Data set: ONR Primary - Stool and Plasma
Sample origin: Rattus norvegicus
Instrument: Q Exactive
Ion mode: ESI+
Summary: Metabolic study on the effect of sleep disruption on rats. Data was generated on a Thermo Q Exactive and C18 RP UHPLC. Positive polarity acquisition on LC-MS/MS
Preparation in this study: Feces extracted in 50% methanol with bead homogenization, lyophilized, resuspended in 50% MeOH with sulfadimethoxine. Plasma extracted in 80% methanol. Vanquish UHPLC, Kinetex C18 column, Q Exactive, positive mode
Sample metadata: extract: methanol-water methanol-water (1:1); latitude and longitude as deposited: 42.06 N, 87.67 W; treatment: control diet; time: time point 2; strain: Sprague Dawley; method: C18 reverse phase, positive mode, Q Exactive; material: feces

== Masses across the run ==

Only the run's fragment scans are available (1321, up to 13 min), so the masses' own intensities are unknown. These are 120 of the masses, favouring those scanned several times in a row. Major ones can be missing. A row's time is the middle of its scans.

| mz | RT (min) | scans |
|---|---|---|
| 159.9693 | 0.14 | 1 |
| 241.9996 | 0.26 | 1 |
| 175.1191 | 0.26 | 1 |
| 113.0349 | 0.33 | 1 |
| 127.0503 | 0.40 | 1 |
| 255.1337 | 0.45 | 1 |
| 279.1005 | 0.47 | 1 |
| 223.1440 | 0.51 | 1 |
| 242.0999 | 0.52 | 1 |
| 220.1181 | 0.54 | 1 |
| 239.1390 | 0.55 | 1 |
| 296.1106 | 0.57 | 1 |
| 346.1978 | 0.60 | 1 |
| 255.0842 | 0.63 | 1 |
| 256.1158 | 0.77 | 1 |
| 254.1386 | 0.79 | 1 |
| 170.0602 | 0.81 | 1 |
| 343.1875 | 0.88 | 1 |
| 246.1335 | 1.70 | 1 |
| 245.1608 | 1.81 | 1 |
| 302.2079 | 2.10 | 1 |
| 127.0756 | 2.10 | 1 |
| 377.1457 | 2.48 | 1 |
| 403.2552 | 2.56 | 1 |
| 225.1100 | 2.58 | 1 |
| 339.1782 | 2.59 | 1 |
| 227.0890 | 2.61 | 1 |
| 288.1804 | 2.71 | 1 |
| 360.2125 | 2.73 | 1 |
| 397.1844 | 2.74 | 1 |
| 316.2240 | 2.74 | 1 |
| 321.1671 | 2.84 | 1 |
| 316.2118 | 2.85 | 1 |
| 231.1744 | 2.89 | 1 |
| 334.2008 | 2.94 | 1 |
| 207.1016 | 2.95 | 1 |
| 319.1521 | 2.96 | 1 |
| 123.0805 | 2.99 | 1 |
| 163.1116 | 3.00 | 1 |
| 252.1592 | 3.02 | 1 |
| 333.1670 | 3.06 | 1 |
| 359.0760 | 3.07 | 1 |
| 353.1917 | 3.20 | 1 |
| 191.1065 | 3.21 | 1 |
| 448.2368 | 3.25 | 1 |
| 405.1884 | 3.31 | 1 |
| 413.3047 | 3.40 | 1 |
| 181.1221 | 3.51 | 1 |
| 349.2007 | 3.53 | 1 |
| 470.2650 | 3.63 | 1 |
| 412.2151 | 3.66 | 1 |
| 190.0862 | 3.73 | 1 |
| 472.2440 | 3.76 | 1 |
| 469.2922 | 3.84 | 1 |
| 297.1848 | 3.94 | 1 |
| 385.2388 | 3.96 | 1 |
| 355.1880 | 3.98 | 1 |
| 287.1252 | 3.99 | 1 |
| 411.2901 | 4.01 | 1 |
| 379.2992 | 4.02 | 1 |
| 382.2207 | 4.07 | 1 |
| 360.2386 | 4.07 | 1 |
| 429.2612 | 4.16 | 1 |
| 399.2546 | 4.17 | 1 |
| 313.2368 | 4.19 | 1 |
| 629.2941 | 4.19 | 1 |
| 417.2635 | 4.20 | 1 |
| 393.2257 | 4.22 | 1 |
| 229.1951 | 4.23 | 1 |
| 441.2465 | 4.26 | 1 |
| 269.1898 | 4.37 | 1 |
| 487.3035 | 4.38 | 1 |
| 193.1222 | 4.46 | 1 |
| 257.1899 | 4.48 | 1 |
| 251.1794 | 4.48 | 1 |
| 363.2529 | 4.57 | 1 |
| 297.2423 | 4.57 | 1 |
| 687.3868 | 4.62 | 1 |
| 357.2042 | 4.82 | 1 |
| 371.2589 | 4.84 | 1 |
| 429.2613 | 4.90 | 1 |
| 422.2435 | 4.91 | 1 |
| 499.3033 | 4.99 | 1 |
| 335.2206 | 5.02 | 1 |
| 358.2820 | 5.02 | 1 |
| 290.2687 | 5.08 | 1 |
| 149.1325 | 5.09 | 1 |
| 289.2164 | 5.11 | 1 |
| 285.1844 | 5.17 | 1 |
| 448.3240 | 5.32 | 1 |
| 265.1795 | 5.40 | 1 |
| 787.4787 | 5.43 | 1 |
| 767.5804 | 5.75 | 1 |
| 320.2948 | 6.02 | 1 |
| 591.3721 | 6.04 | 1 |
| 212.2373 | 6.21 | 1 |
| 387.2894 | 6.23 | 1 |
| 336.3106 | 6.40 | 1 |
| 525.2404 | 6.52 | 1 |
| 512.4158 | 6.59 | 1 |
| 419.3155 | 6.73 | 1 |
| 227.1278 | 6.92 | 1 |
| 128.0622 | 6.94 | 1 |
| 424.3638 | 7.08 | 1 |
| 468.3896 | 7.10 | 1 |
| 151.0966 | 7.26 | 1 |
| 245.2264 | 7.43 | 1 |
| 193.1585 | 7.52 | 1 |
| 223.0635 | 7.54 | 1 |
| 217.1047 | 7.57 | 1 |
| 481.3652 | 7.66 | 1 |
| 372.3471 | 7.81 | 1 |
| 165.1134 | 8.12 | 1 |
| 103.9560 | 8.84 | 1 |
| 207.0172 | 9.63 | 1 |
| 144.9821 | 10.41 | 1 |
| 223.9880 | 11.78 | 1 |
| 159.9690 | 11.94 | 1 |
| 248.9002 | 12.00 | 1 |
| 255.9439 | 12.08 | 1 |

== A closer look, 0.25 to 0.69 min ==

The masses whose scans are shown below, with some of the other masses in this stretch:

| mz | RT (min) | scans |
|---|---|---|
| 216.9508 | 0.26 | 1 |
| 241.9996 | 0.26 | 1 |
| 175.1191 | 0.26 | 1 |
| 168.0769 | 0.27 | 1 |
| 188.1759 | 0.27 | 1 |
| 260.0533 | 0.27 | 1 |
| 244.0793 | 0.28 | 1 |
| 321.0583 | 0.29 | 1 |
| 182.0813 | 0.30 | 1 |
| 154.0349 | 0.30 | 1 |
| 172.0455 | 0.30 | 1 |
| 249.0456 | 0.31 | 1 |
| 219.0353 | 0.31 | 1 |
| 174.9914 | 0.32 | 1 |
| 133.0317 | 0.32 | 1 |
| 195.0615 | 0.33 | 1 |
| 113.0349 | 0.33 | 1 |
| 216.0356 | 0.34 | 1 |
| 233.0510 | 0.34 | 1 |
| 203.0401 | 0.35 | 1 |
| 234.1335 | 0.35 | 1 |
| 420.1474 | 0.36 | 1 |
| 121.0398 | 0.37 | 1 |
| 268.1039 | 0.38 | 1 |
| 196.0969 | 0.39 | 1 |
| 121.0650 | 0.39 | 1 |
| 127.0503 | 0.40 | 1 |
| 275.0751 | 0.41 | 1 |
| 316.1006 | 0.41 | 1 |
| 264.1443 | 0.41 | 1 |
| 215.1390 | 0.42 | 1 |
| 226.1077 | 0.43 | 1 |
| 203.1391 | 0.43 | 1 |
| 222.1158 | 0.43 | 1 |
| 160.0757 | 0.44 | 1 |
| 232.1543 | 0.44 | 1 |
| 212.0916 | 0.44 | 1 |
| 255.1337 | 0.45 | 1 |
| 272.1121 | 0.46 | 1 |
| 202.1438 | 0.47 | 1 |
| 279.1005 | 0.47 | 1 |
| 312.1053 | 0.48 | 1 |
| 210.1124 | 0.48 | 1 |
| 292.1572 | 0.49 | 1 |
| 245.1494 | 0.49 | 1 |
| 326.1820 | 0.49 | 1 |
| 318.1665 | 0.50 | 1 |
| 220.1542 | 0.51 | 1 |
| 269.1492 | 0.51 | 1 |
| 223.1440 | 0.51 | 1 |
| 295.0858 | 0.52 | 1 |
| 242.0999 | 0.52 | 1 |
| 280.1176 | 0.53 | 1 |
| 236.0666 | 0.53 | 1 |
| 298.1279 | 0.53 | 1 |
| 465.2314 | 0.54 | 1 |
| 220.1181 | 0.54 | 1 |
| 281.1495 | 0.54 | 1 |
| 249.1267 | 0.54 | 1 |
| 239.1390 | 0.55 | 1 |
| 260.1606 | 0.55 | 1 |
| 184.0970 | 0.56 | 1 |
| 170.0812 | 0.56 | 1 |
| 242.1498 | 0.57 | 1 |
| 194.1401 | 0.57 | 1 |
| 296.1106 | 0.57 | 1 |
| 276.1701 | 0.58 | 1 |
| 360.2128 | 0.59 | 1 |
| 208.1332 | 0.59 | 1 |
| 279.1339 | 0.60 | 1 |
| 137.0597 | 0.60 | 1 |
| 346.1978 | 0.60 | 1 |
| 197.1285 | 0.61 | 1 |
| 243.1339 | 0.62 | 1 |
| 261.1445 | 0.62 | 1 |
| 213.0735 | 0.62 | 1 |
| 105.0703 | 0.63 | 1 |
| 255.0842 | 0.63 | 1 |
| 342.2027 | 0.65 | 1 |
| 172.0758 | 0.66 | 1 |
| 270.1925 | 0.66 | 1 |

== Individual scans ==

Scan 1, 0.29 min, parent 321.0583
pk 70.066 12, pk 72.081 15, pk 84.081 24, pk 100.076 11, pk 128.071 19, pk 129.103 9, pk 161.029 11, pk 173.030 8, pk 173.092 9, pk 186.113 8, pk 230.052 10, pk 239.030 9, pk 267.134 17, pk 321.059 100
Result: Fragments with one fitting formula: 173.092 C7H13N2O3+, 129.103 C6H13N2O+, 128.071 C6H10NO2+, 100.076 C5H10NO+, 84.081 C5H10N+, 72.081 C4H10N+, 70.066 C4H8N+. Possible markers: 84.081 (lysine or pipecolate immonium), 70.066 (proline immonium). No confident formula. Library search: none.

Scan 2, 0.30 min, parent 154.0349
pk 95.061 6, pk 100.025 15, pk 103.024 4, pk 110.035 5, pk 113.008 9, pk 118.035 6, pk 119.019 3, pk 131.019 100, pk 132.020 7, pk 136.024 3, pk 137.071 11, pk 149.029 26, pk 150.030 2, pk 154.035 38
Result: No confident formula. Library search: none.

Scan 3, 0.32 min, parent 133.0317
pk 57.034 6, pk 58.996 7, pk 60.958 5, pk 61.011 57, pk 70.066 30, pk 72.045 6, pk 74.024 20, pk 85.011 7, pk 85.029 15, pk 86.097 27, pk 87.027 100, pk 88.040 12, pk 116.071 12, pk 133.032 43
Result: Neutral losses: CH2O2 to 87.027, CH4S to 85.029. Fragments with one fitting formula: 85.029 C4H5O2+, 72.045 C3H6NO+. No confident formula. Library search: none.

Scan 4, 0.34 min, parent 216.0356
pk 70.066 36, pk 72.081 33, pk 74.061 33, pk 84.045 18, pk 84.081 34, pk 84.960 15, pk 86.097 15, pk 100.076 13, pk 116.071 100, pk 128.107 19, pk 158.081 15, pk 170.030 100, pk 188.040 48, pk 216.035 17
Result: Neutral losses: CO to 188.040, CH2O2 to 170.030. No confident formula. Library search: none.

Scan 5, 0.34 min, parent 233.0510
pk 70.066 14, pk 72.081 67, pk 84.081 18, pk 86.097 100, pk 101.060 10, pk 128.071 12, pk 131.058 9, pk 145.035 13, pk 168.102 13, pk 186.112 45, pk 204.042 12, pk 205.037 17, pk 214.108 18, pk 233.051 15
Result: No confident formula. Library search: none.

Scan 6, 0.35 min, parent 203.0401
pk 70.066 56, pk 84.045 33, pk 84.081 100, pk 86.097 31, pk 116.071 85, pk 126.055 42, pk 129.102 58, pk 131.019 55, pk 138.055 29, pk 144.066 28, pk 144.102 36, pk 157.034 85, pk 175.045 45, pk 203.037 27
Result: Neutral losses: CO to 175.045, CH2O2 to 157.034. No confident formula. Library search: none.

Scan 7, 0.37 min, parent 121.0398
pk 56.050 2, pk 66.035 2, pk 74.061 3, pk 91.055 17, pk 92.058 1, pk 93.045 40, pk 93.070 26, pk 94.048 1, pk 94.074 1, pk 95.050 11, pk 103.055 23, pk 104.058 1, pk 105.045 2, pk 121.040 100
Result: Composition C6H5N2O+; not identified further.

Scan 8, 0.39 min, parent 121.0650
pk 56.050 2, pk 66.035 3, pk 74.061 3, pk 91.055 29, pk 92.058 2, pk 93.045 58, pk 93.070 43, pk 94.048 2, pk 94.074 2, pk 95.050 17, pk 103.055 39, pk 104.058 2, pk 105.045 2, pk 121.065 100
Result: Composition C8H9O+; not identified further. Class: Benzene and substituted derivatives. A better scan would help confirm this.
Annotated peaks:
  121.065: precursor
  103.055: C8H7+ (H2O lost)
  95.050: C6H7O+ (C2H2 lost)
  93.070: C7H9+ (CO lost)
  91.055: C7H7+ (CH2O lost)

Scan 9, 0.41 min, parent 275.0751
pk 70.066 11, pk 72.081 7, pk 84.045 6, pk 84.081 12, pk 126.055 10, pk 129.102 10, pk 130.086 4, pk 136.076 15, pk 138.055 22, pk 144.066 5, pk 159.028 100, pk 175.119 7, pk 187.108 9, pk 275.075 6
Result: [M+Na]+ of C10H12N4O4, probably Deoxyinosine, O=c1[nH]cnc2c1ncn2C1CC(O)C(CO)O1. Class: Purine nucleosides.
Chance of each structure for C10H12N4O4 [M+Na]+:
  Deoxyinosine, O=c1[nH]cnc2c1ncn2C1CC(O)C(CO)O1 71%
  other 29%
Annotated peaks:
  275.075: precursor
  159.028: C5H4N4NaO+ (C5H8O3 lost)
  144.066: C6H10NO3+ (C4H2N3NaO lost)
  138.055: C7H8NO2+ (C3H4N3NaO2 lost)
  136.076: C8H10NO+ (C2H2N3NaO3 lost)
  126.055: C6H8NO2+ (C4H4N3NaO2 lost)
  84.081: C5H10N+ (C5H2N3NaO4 lost)
  84.045: C4H6NO+ (C6H6N3NaO3 lost)
  72.081: C4H10N+
  70.066: C4H8N+

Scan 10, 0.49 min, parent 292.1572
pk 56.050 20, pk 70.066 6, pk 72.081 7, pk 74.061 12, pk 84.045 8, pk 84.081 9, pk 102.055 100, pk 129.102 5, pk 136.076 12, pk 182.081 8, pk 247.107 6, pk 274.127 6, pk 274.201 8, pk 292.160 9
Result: Fragments with one fitting formula: 102.055 C4H8NO2+, 84.081 C5H10N+, 84.045 C4H6NO+, 74.061 C3H8NO+, 72.081 C4H10N+, 70.066 C4H8N+. Candidate ion formulas, none certain: C13H26NO4S+, score 0.46. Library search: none.

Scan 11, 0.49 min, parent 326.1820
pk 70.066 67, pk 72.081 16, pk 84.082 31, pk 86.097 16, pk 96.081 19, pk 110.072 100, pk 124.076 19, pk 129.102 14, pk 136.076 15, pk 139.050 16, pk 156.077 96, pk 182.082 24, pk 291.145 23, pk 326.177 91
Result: Neutral losses: H2O + NH3 to 291.145. Fragments with one fitting formula: 156.077 C6H10N3O2+, 139.050 C6H7N2O2+, 129.102 C6H13N2O+, 124.076 C7H10NO+, 110.072 C5H8N3+, 96.081 C6H10N+, 86.097 C5H12N+, 72.081 C4H10N+, 70.066 C4H8N+. Possible markers: 110.072 (histidine immonium), 86.097 (leucine or isoleucine immonium), 70.066 (proline immonium). Candidate ion formulas, none certain: C14H24N5O4+, score 0.35. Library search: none.

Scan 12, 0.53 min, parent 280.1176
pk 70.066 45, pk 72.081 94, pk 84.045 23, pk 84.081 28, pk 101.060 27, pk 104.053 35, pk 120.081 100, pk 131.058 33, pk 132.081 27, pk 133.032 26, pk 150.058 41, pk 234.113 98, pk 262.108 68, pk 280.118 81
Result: Composition C14H18NO5+; not identified further. Class: Carboxylic acids and derivatives.
Annotated peaks:
  280.118: precursor
  262.108: C14H16NO4+ (H2O lost)
  234.113: C13H16NO3+ (CH2O2 lost)
  132.081: C9H10N+ (C5H8O5 lost)
  120.081: C8H10N+ (C6H8O5 lost)
  101.060: C5H9O2+ (C9H9NO3 lost)
  84.081: C5H10N+ (C9H8O5 lost)
  84.045: C4H6NO+ (C10H12O4 lost)
  72.081: C4H10N+
  70.066: C4H8N+

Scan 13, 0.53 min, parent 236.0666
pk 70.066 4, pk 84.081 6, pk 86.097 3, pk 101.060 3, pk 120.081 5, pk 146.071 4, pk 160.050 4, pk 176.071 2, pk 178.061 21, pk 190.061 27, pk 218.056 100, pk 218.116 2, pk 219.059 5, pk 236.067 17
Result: C10H10N3O4+; most likely C10H9N3O4 as [M+H]+. No structure assigned.
Annotated peaks:
  236.067: precursor
  218.056: C10H8N3O3+ (H2O lost)
  190.061: C9H8N3O2+ (CH2O2 lost)
  178.061: C8H8N3O2+ (C2H2O2 lost)
  120.081: C8H10N+ (C2N2O4 lost)

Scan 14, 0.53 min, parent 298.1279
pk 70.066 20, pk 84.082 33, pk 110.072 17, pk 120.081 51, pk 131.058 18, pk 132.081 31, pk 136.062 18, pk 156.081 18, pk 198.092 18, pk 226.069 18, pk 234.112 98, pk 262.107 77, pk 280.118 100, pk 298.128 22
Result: C14H20NO6+; most likely C14H19NO6 as [M+H]+. No structure assigned.
Chance of each structure for C14H19NO6 [M+H]+:
  O=C(O)C(Cc1ccccc1)NCC1(O)OCC(O)C1O 15%
  O=C(O)C(Cc1ccccc1)NCC(=O)C(O)C(O)CO 13%
  other 72%
Annotated peaks:
  298.128: precursor
  280.118: C14H18NO5+ (H2O lost)
  234.112: C13H16NO3+ (CH2O2 + H2O lost)
  198.092: C13H12NO+
  156.081: C11H10N+
  132.081: C9H10N+ (C5H10O6 lost)
  120.081: C8H10N+ (C6H10O6 lost)
  84.082: C5H10N+
  70.066: C4H8N+

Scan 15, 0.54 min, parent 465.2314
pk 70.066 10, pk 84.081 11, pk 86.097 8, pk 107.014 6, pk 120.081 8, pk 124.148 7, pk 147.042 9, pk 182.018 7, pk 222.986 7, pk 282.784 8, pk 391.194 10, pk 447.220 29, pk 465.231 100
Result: Fragments with one fitting formula: 120.081 C8H10N+, 86.097 C5H12N+, 84.081 C5H10N+. Possible markers: 120.081 (phenylalanine immonium), 86.097 (leucine or isoleucine immonium), 84.081 (lysine or pipecolate immonium). No confident formula. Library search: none.

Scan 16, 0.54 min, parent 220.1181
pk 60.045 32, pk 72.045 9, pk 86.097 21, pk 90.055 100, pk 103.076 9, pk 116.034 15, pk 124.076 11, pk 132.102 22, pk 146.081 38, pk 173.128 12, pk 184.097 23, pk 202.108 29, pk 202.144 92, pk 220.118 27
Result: [M+H]+ of C9H17NO5, probably pantothenic acid, CC(C)(CO)C(O)C(=O)NCCC(=O)O.
Chance of each structure for C9H17NO5 [M+H]+:
  pantothenic acid, CC(C)(CO)C(O)C(=O)NCCC(=O)O 83%
  other 17%
Annotated peaks:
  220.118: precursor
  202.108: C9H16NO4+ (H2O lost)
  184.097: C9H14NO3+ (2 H2O lost)
  146.081: C6H12NO3+ (C3H6O2 lost)
  132.102: C6H14NO2+ (C3H4O3 lost)
  124.076: C7H10NO+
  116.034: C4H6NO3+ (C5H12O2 lost)
  103.076: C5H11O2+ (C4H7NO3 lost)
  90.055: C3H8NO2+ (C6H10O3 lost)
  86.097: C5H12N+ (C4H6O5 lost)
  72.045: C3H6NO+ (C6H12O4 lost)
  60.045: C2H6NO+ (C7H12O4 lost)

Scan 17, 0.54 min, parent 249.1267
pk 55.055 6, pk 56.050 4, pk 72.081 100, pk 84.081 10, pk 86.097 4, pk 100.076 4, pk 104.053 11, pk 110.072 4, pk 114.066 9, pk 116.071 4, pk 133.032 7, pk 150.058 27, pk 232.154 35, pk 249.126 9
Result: C10H21N2O3S+; most likely C10H20N2O3S as [M+H]+. No structure assigned. Class: Carboxylic acids and derivatives.
Chance of each structure for C10H20N2O3S [M+H]+:
  CSCCC(NC(=O)C(N)C(C)C)C(=O)O 19%
  other 81%
Annotated peaks:
  249.126: precursor
  150.058: C5H12NO2S+ (C5H9NO lost)
  133.032: C5H9O2S+ (C5H12N2O lost)
  116.071: C5H10NO2+ (C5H11NOS lost)
  104.053: C4H10NS+ (C6H11NO3 lost)
  100.076: C5H10NO+ (C5H11NO2S lost)
  86.097: C5H12N+ (C5H9NO3S lost)
  84.081: C5H10N+ (C5H11NO3S lost)
  72.081: C4H10N+ (C6H11NO3S lost)
  56.050: C3H6N+ (C7H15NO3S lost)
  55.055: C4H7+ (C6H14N2O3S lost)

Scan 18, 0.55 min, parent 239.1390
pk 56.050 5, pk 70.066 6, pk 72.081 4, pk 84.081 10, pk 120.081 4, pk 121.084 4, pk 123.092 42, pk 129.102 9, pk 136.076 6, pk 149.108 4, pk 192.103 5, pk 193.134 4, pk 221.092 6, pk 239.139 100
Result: Composition C12H19N2O3+; not identified further.
Annotated peaks:
  239.139: precursor
  193.134: C11H17N2O+ (CH2O2 lost)
  192.103: C11H14NO2+ (CH5NO lost)
  149.108: C9H13N2+ (C3H6O3 lost)
  136.076: C8H10NO+ (C4H9NO2 lost)
  129.102: C6H13N2O+ (C6H6O2 lost)
  123.092: C7H11N2+ (C5H8O3 lost)
  120.081: C8H10N+ (C4H9NO3 lost)
  84.081: C5H10N+ (C7H9NO3 lost)
  72.081: C4H10N+ (C8H9NO3 lost)
  70.066: C4H8N+ (C8H11NO3 lost)
  56.050: C3H6N+ (C9H13NO3 lost)

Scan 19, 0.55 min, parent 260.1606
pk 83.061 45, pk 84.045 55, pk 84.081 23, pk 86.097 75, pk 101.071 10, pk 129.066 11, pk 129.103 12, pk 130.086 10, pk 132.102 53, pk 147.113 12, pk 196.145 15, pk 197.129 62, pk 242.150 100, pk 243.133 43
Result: C11H22N3O4+; most likely C11H21N3O4 as [M+H]+. No structure assigned. Class: Carboxylic acids and derivatives.
Chance of each structure for C11H21N3O4 [M+H]+:
  Gln-Ile, CCC(C)C(NC(=O)C(N)CCC(N)=O)C(=O)O 10%
  Gln-Leu, CC(C)CC(NC(=O)C(N)CCC(N)=O)C(=O)O 6%
  other 84%
Annotated peaks:
  242.150: C11H20N3O3+ (H2O lost)
  197.129: C10H17N2O2+ (CH5NO2 lost)
  196.145: C10H18N3O+ (CH2O2 + H2O lost)
  147.113: C6H15N2O2+ (C5H7NO2 lost)
  132.102: C6H14NO2+ (C5H8N2O2 lost)
  130.086: C6H12NO2+ (C5H10N2O2 lost)
  129.103: C6H13N2O+ (C5H9NO3 lost)
  129.066: C5H9N2O2+ (C6H13NO2 lost)
  101.071: C4H9N2O+ (C7H13NO3 lost)
  86.097: C5H12N+ (C6H10N2O4 lost)
  84.081: C5H10N+ (C6H12N2O4 lost)
  84.045: C4H6NO+ (C7H16N2O3 lost)
  83.061: C4H7N2+ (C7H15NO4 lost)

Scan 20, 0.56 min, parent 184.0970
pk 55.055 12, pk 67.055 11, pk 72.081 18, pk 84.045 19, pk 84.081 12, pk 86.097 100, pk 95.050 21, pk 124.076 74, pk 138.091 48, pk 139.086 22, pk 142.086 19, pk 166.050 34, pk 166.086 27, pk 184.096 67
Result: Elutes with scan 16, and together they fit one molecule, C9H17NO5, as [M+H]+ there and [M+H-2H2O]+ here. That would make the ion C9H14NO3+.
Annotated peaks:
  184.096: precursor
  166.086: C9H12NO2+ (H2O lost)
  142.086: C7H12NO2+ (C2H2O lost)
  138.091: C8H12NO+ (CH2O2 lost)
  124.076: C7H10NO+ (C2H4O2 lost)
  95.050: C6H7O+ (C3H7NO2 lost)
  86.097: C5H12N+ (C4H2O3 lost)
  84.081: C5H10N+ (C4H4O3 lost)
  84.045: C4H6NO+ (C5H8O2 lost)
  72.081: C4H10N+ (C5H4O3 lost)
  67.055: C5H7+ (C4H7NO3 lost)
  55.055: C4H7+ (C5H7NO3 lost)

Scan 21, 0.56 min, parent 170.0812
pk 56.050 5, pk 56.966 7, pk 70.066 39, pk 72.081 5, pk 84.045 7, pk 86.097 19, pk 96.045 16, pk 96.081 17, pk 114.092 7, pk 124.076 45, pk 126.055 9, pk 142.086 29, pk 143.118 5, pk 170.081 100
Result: Composition C8H12NO3+; not identified further.
Annotated peaks:
  170.081: precursor
  142.086: C7H12NO2+ (CO lost)
  126.055: C6H8NO2+ (C2H4O lost)
  124.076: C7H10NO+ (CH2O2 lost)
  114.092: C6H12NO+ (C2O2 lost)
  96.081: C6H10N+ (C2H2O3 lost)
  96.045: C5H6NO+ (C3H6O2 lost)
  86.097: C5H12N+ (C3O3 lost)
  84.045: C4H6NO+ (C4H6O2 lost)
  72.081: C4H10N+ (C4H2O3 lost)
  70.066: C4H8N+ (C4H4O3 lost)
  56.050: C3H6N+ (C5H6O3 lost)

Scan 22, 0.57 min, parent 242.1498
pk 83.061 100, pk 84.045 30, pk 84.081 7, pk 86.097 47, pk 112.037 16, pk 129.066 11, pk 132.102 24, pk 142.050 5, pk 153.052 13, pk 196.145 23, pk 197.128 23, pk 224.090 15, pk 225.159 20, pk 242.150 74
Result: Elutes with scan 19, and the two masses fit one molecule, C11H21N3O4, as [M+H]+ there and [M+H-H2O]+ here. The ion is then C11H20N3O3+.
Annotated peaks:
  242.150: precursor
  197.128: C10H17N2O2+ (CH3NO lost)
  196.145: C10H18N3O+ (CH2O2 lost)
  142.050: C6H8NO3+ (C5H12N2 lost)
  132.102: C6H14NO2+ (C5H6N2O lost)
  129.066: C5H9N2O2+ (C6H11NO lost)
  86.097: C5H12N+ (C6H8N2O3 lost)
  84.081: C5H10N+ (C6H10N2O3 lost)
  84.045: C4H6NO+ (C7H14N2O2 lost)
  83.061: C4H7N2+ (C7H13NO3 lost)

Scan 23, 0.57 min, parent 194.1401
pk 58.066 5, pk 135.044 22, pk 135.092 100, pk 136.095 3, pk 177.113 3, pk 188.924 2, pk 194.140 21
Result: C9H16N5+; most likely C9H15N5 as [M+H]+. No structure assigned.
Annotated peaks:
  194.140: precursor
  135.092: C8H11N2+ (CH5N3 lost)
  58.066: C3H8N+ (C6H8N4 lost)

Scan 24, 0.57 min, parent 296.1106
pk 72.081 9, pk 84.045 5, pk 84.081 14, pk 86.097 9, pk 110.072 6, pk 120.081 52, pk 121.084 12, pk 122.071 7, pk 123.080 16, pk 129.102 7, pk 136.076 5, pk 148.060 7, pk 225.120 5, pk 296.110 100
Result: Composition C12H19NNaO6+; not identified further. This ion alone may not settle the call.
Annotated peaks:
  296.110: precursor
  148.060: C5H10NO4+ (C7H9NaO2 lost)
  136.076: C8H10NO+ (C4H9NaO5 lost)
  120.081: C8H10N+ (C4H9NaO6 lost)
  86.097: C5H12N+
  84.081: C5H10N+
  84.045: C4H6NO+
  72.081: C4H10N+

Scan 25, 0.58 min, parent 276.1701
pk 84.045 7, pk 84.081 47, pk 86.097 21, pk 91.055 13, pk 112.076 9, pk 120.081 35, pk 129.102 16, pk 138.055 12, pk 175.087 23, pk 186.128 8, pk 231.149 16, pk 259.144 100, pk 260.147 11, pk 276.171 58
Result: Composition C15H22N3O2+; not identified further. Class: Carboxylic acids and derivatives.
Chance of each structure for C15H21N3O2 [M+H]+:
  3-(4-aminobutyl)-6-benzylpiperazine-2,5-dione, NCCCCC1NC(=O)C(Cc2ccccc2)NC1=O 41%
  other 59%
Annotated peaks:
  276.171: precursor
  259.144: C15H19N2O2+ (NH3 lost)
  231.149: C14H19N2O+ (CH3NO lost)
  186.128: C13H16N+ (C2H6N2O2 lost)
  175.087: C10H11N2O+ (C5H11NO lost)
  138.055: C7H8NO2+ (C8H14N2 lost)
  129.102: C6H13N2O+ (C9H9NO lost)
  120.081: C8H10N+ (C7H12N2O2 lost)
  112.076: C6H10NO+ (C9H12N2O lost)
  91.055: C7H7+ (C8H15N3O2 lost)
  86.097: C5H12N+ (C10H10N2O2 lost)
  84.081: C5H10N+ (C10H12N2O2 lost)
  84.045: C4H6NO+ (C11H16N2O lost)

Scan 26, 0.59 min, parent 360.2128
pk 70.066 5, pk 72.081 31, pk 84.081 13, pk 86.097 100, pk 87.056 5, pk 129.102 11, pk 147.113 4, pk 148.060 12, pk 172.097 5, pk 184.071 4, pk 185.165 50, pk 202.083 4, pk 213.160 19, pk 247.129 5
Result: C16H30N3O6+; most likely C16H29N3O6 as [M+H]+. No structure assigned.
Chance of each structure for C16H29N3O6 [M+H]+:
  Ile-Val-Glu, CCC(C)C(N)C(=O)NC(C(=O)NC(CCC(=O)O)C(=O)O)C(C)C 48%
  Leu-Val-Glu, CC(C)CC(N)C(=O)NC(C(=O)NC(CCC(=O)O)C(=O)O)C(C)C 6%
  Val-Ile-Glu, CCC(C)C(NC(=O)C(N)C(C)C)C(=O)NC(CCC(=O)O)C(=O)O 4%
  other 42%
Annotated peaks:
  247.129: C10H19N2O5+ (C6H11NO lost)
  213.160: C11H21N2O2+ (C5H9NO4 lost)
  185.165: C10H21N2O+ (C6H9NO5 lost)
  184.071: C7H10N3O3+ (C9H20O3 lost)
  172.097: C8H14NO3+ (C8H16N2O3 lost)
  148.060: C5H10NO4+
  147.113: C6H15N2O2+
  129.102: C6H13N2O+
  87.056: C3H7N2O+
  86.097: C5H12N+
  84.081: C5H10N+
  72.081: C4H10N+
  70.066: C4H8N+

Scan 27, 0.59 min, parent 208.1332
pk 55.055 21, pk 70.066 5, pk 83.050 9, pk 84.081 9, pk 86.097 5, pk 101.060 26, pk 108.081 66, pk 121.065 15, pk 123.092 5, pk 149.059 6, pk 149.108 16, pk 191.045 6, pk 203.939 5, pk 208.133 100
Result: Composition C12H18NO2+; not identified further.
Annotated peaks:
  208.133: precursor
  149.059: C9H9O2+ (C3H9N lost)
  121.065: C8H9O+ (C4H9NO lost)
  108.081: C7H10N+ (C5H8O2 lost)
  101.060: C5H9O2+ (C7H9N lost)
  86.097: C5H12N+ (C7H6O2 lost)
  84.081: C5H10N+ (C7H8O2 lost)
  83.050: C5H7O+ (C7H11NO lost)
  70.066: C4H8N+ (C8H10O2 lost)
  55.055: C4H7+ (C8H11NO2 lost)

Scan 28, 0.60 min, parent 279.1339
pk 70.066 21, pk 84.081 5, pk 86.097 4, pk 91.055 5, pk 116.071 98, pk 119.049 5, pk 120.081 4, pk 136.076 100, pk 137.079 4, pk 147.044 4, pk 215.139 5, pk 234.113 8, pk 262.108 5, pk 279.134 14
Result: Putatively tyrosyl-proline (C14H18N2O4, [M+H]+): NC(Cc1ccc(O)cc1)C(=O)N1CCCC1C(=O)O.
Annotated peaks:
  279.134: precursor
  262.108: C14H16NO4+ (NH3 lost)
  234.113: C13H16NO3+ (CH3NO lost)
  147.044: C9H7O2+ (C5H12N2O2 lost)
  136.076: C8H10NO+ tyrosine immonium
  120.081: C8H10N+ phenylalanine immonium
  119.049: C8H7O+ (C6H12N2O3 lost)
  116.071: C5H10NO2+ (C9H9NO2 lost)
  91.055: C7H7+ benzyl/tropylium
  86.097: C5H12N+ (C9H7NO4 lost)
  84.081: C5H10N+ (C9H9NO4 lost)
  70.066: C4H8N+ pyrrolinium (proline/pyrrolidine immonium)

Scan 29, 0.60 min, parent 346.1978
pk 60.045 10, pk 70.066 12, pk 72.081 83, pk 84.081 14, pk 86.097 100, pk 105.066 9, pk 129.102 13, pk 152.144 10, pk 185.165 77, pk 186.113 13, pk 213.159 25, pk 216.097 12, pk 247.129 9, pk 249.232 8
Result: C15H28N3O6+; most likely C15H27N3O6 as [M+H]+. No structure assigned. Class: Polypeptides.
Chance of each structure for C15H27N3O6 [M+H]+:
  Val-Leu-Asp, CC(C)CC(NC(=O)C(N)C(C)C)C(=O)NC(CC(=O)O)C(=O)O 11%
  Val-Ile-Asp, CCC(C)C(NC(=O)C(N)C(C)C)C(=O)NC(CC(=O)O)C(=O)O 5%
  Leu-Val-Asp, CC(C)CC(N)C(=O)NC(C(=O)NC(CC(=O)O)C(=O)O)C(C)C 3%
  other 81%
Annotated peaks:
  247.129: C10H19N2O5+ (C5H9NO lost)
  186.113: C9H16NO3+ (C6H12N2O3 lost)
  185.165: C10H21N2O+ (C5H7NO5 lost)
  152.144: C10H18N+ (C5H10N2O6 lost)
  129.102: C6H13N2O+
  105.066: C3H9N2O2+
  86.097: C5H12N+
  84.081: C5H10N+
  72.081: C4H10N+
  70.066: C4H8N+
  60.045: C2H6NO+

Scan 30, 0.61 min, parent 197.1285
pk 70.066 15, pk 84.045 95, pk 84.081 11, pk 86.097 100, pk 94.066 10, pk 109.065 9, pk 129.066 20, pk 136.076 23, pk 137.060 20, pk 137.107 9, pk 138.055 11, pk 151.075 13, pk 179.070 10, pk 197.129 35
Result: Composition C10H17N2O2+; not identified further. May be an in-source fragment.
Annotated peaks:
  197.129: precursor
  151.075: C9H11O2+ (CH6N2 lost)
  138.055: C7H8NO2+ (C3H9N lost)
  137.107: C8H13N2+ (C2H4O2 lost)
  137.060: C8H9O2+ (C2H8N2 lost)
  136.076: C8H10NO+ (C2H7NO lost)
  129.066: C5H9N2O2+ (C5H8 lost)
  109.065: C7H9O+ (C3H8N2O lost)
  94.066: C6H8N+ (C4H9NO2 lost)
  86.097: C5H12N+ (C5H5NO2 lost)
  84.081: C5H10N+ (C5H7NO2 lost)
  84.045: C4H6NO+ (C6H11NO lost)
  70.066: C4H8N+ (C6H9NO2 lost)

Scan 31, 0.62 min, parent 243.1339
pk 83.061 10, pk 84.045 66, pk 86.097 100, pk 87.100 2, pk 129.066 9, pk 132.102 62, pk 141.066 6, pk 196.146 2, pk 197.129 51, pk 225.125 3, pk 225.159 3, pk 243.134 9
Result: Elutes with scan 19, and the two masses fit one molecule, C11H21N3O4, as [M+H]+ there and [M+H-NH3]+ here. The ion is then C11H19N2O4+.
Annotated peaks:
  243.134: precursor
  197.129: C10H17N2O2+ (CH2O2 lost)
  132.102: C6H14NO2+ (C5H5NO2 lost)
  129.066: C5H9N2O2+ (C6H10O2 lost)
  86.097: C5H12N+ (C6H7NO4 lost)
  84.045: C4H6NO+ (C7H13NO3 lost)

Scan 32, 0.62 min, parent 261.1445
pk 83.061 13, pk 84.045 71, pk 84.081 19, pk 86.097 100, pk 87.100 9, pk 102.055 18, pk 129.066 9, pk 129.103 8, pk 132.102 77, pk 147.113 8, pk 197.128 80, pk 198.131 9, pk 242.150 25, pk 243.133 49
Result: C11H21N2O5+; most likely C11H20N2O5 as [M+H]+. No structure assigned. Class: Carboxylic acids and derivatives.
Chance of each structure for C11H20N2O5 [M+H]+:
  glutamylisoleucine, CCC(C)C(NC(=O)C(N)CCC(=O)O)C(=O)O 43%
  Glu-Leu, CC(C)CC(NC(=O)C(N)CCC(=O)O)C(=O)O 3%
  gamma-Glu-Ile, CCC(C)C(NC(=O)CCC(N)C(=O)O)C(=O)O 3%
  other 51%
Annotated peaks:
  197.128: C10H17N2O2+ (CH2O2 + H2O lost)
  147.113: C6H15N2O2+ (C5H6O3 lost)
  132.102: C6H14NO2+ (C5H7NO3 lost)
  129.103: C6H13N2O+ (C5H8O4 lost)
  129.066: C5H9N2O2+ (C6H12O3 lost)
  102.055: C4H8NO2+ (C7H13NO3 lost)
  86.097: C5H12N+ (C6H9NO5 lost)
  84.081: C5H10N+ (C6H11NO5 lost)
  84.045: C4H6NO+ (C7H15NO4 lost)
  83.061: C4H7N2+ (C7H14O5 lost)

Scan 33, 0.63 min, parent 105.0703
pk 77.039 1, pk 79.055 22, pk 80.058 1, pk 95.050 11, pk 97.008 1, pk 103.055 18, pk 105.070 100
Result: Composition C8H9+; not identified further.

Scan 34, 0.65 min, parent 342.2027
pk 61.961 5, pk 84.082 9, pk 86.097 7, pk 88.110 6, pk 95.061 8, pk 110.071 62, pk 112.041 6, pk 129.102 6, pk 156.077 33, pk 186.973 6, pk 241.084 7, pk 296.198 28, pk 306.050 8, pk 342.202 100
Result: C16H28N3O5+; most likely C16H27N3O5 as [M+H]+. No structure assigned. Class: Carboxylic acids and derivatives.
Chance of each structure for C16H27N3O5 [M+H]+:
  O=C(CC(O)CCCCCCCO)NC(Cc1cnc[nH]1)C(=O)O (in silico) 16%
  other 84%
Annotated peaks:
  342.202: precursor
  296.198: C15H26N3O3+ (CH2O2 lost)
  156.077: C6H10N3O2+ (C10H18O3 lost)
  129.102: C6H13N2O+
  110.071: C5H8N3+
  95.061: C5H7N2+
  86.097: C5H12N+
  84.082: C5H10N+

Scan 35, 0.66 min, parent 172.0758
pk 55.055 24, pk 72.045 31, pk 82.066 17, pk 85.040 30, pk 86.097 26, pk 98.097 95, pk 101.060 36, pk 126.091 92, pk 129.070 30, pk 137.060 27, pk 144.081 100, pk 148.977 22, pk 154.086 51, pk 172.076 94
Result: Ion formula probably C11H10NO+.

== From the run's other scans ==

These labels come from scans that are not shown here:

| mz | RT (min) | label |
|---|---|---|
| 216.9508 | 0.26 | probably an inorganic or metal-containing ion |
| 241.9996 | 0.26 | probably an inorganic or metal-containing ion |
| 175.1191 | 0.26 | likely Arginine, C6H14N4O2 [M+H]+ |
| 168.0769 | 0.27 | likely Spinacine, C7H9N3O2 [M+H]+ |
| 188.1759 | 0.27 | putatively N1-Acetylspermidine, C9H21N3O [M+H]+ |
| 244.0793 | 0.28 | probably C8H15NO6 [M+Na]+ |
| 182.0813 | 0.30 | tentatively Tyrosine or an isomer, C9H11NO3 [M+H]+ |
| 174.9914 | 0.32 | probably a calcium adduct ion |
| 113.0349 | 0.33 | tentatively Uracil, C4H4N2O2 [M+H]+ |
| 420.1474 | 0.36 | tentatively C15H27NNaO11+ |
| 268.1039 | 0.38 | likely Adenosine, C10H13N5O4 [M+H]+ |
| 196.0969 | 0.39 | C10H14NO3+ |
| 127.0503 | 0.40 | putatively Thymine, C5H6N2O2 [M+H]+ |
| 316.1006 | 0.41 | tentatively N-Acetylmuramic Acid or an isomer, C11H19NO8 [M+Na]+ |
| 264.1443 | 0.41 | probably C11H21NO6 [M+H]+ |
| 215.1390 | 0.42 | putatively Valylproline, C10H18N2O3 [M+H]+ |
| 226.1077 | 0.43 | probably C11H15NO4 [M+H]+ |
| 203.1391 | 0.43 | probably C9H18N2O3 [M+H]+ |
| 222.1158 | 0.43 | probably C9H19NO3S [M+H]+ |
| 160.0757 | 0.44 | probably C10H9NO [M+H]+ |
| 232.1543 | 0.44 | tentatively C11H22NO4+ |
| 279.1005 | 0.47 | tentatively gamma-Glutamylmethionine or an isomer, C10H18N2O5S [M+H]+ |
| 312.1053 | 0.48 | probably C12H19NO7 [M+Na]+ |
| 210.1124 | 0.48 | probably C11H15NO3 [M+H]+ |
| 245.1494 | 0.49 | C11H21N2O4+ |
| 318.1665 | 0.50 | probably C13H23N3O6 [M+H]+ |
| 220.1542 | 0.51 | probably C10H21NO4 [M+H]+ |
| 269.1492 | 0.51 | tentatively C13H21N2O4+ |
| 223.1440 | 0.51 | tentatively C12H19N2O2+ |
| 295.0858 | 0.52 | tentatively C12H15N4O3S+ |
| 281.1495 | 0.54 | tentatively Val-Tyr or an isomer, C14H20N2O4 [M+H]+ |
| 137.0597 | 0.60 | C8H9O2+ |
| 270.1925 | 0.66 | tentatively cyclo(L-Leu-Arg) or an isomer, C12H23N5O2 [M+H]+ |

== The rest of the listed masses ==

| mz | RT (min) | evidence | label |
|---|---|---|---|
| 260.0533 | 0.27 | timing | probably [M+K]+ of the molecule that gives 244.0793 (C8H15NO6) |
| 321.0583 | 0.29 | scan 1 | no label |
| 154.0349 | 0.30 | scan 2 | no label |
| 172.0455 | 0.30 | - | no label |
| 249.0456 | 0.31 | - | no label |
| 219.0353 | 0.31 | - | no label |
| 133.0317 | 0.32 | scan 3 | no label |
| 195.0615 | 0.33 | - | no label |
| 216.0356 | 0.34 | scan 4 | no label |
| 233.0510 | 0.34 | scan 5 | no label |
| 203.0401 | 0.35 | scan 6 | no label |
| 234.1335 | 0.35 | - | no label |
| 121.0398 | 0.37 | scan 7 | probably C6H5N2O+ |
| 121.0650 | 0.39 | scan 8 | probably C8H9O+ |
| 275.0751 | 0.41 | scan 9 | likely Deoxyinosine, C10H12N4O4 [M+Na]+ |
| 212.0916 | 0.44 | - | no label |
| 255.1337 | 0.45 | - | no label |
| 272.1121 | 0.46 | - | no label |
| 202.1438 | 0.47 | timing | probably [M+H-H2O]+ of the molecule that gives 220.1542 (C10H21NO4) |
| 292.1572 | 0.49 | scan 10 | no label |
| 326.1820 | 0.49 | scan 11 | no label |
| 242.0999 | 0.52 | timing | probably [M+Na]+ of the molecule that gives 220.1181 (likely pantothenic acid) |
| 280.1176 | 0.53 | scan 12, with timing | probably [M+H-H2O]+ of the molecule that gives 298.1279 (C14H19NO6) |
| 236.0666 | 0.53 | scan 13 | probably C10H9N3O4 [M+H]+ |
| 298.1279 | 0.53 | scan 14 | probably C14H19NO6 [M+H]+ |
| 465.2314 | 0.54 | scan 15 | no label |
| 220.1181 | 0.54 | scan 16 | likely pantothenic acid, C9H17NO5 [M+H]+ |
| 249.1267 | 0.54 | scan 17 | probably C10H20N2O3S [M+H]+ |
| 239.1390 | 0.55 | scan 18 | C12H19N2O3+ |
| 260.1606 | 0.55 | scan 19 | probably C11H21N3O4 [M+H]+ |
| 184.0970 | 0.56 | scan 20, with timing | probably [M+H-2H2O]+ of the molecule that gives 220.1181 (likely pantothenic acid) |
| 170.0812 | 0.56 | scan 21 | C8H12NO3+ |
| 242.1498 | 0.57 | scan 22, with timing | probably [M+H-H2O]+ of the molecule that gives 260.1606 (C11H21N3O4) |
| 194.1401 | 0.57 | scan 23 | probably C9H15N5 [M+H]+ |
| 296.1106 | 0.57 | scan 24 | probably C12H19NNaO6+ |
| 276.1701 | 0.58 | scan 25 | C15H22N3O2+ |
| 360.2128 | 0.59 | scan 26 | probably C16H29N3O6 [M+H]+ |
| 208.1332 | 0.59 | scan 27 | C12H18NO2+ |
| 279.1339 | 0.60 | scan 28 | putatively tyrosyl-proline, C14H18N2O4 [M+H]+ |
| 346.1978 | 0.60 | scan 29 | probably C15H27N3O6 [M+H]+ |
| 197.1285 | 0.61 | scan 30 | C10H17N2O2+ |
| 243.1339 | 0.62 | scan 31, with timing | probably [M+H-NH3]+ of the molecule that gives 260.1606 (C11H21N3O4) |
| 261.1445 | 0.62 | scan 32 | probably C11H20N2O5 [M+H]+ |
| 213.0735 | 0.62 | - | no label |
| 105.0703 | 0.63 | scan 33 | probably C8H9+ |
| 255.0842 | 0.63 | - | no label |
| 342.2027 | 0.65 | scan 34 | probably C16H27N3O5 [M+H]+ |
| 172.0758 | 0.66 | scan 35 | tentatively C11H10NO+ |

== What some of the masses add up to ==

- At 0.28 min, 2 masses probably come from one molecule, C8H15NO6: 244.0793 [M+Na]+ and 260.0533 [M+K]+.
- At 0.51 min, 2 masses probably come from one molecule, C10H21NO4: 220.1542 [M+H]+ and 202.1438 [M+H-H2O]+.
- At 0.53 min, 2 masses probably come from one molecule, C14H19NO6: 298.1279 [M+H]+ and 280.1176 [M+H-H2O]+.
- At 0.54 min, 3 masses probably come from one molecule, likely pantothenic acid (C9H17NO5): 220.1181 [M+H]+, 242.0999 [M+Na]+ and 184.0970 [M+H-2H2O]+.
- At 0.55 min, 3 masses probably come from one molecule, C11H21N3O4: 260.1606 [M+H]+, 242.1498 [M+H-H2O]+ and 243.1339 [M+H-NH3]+.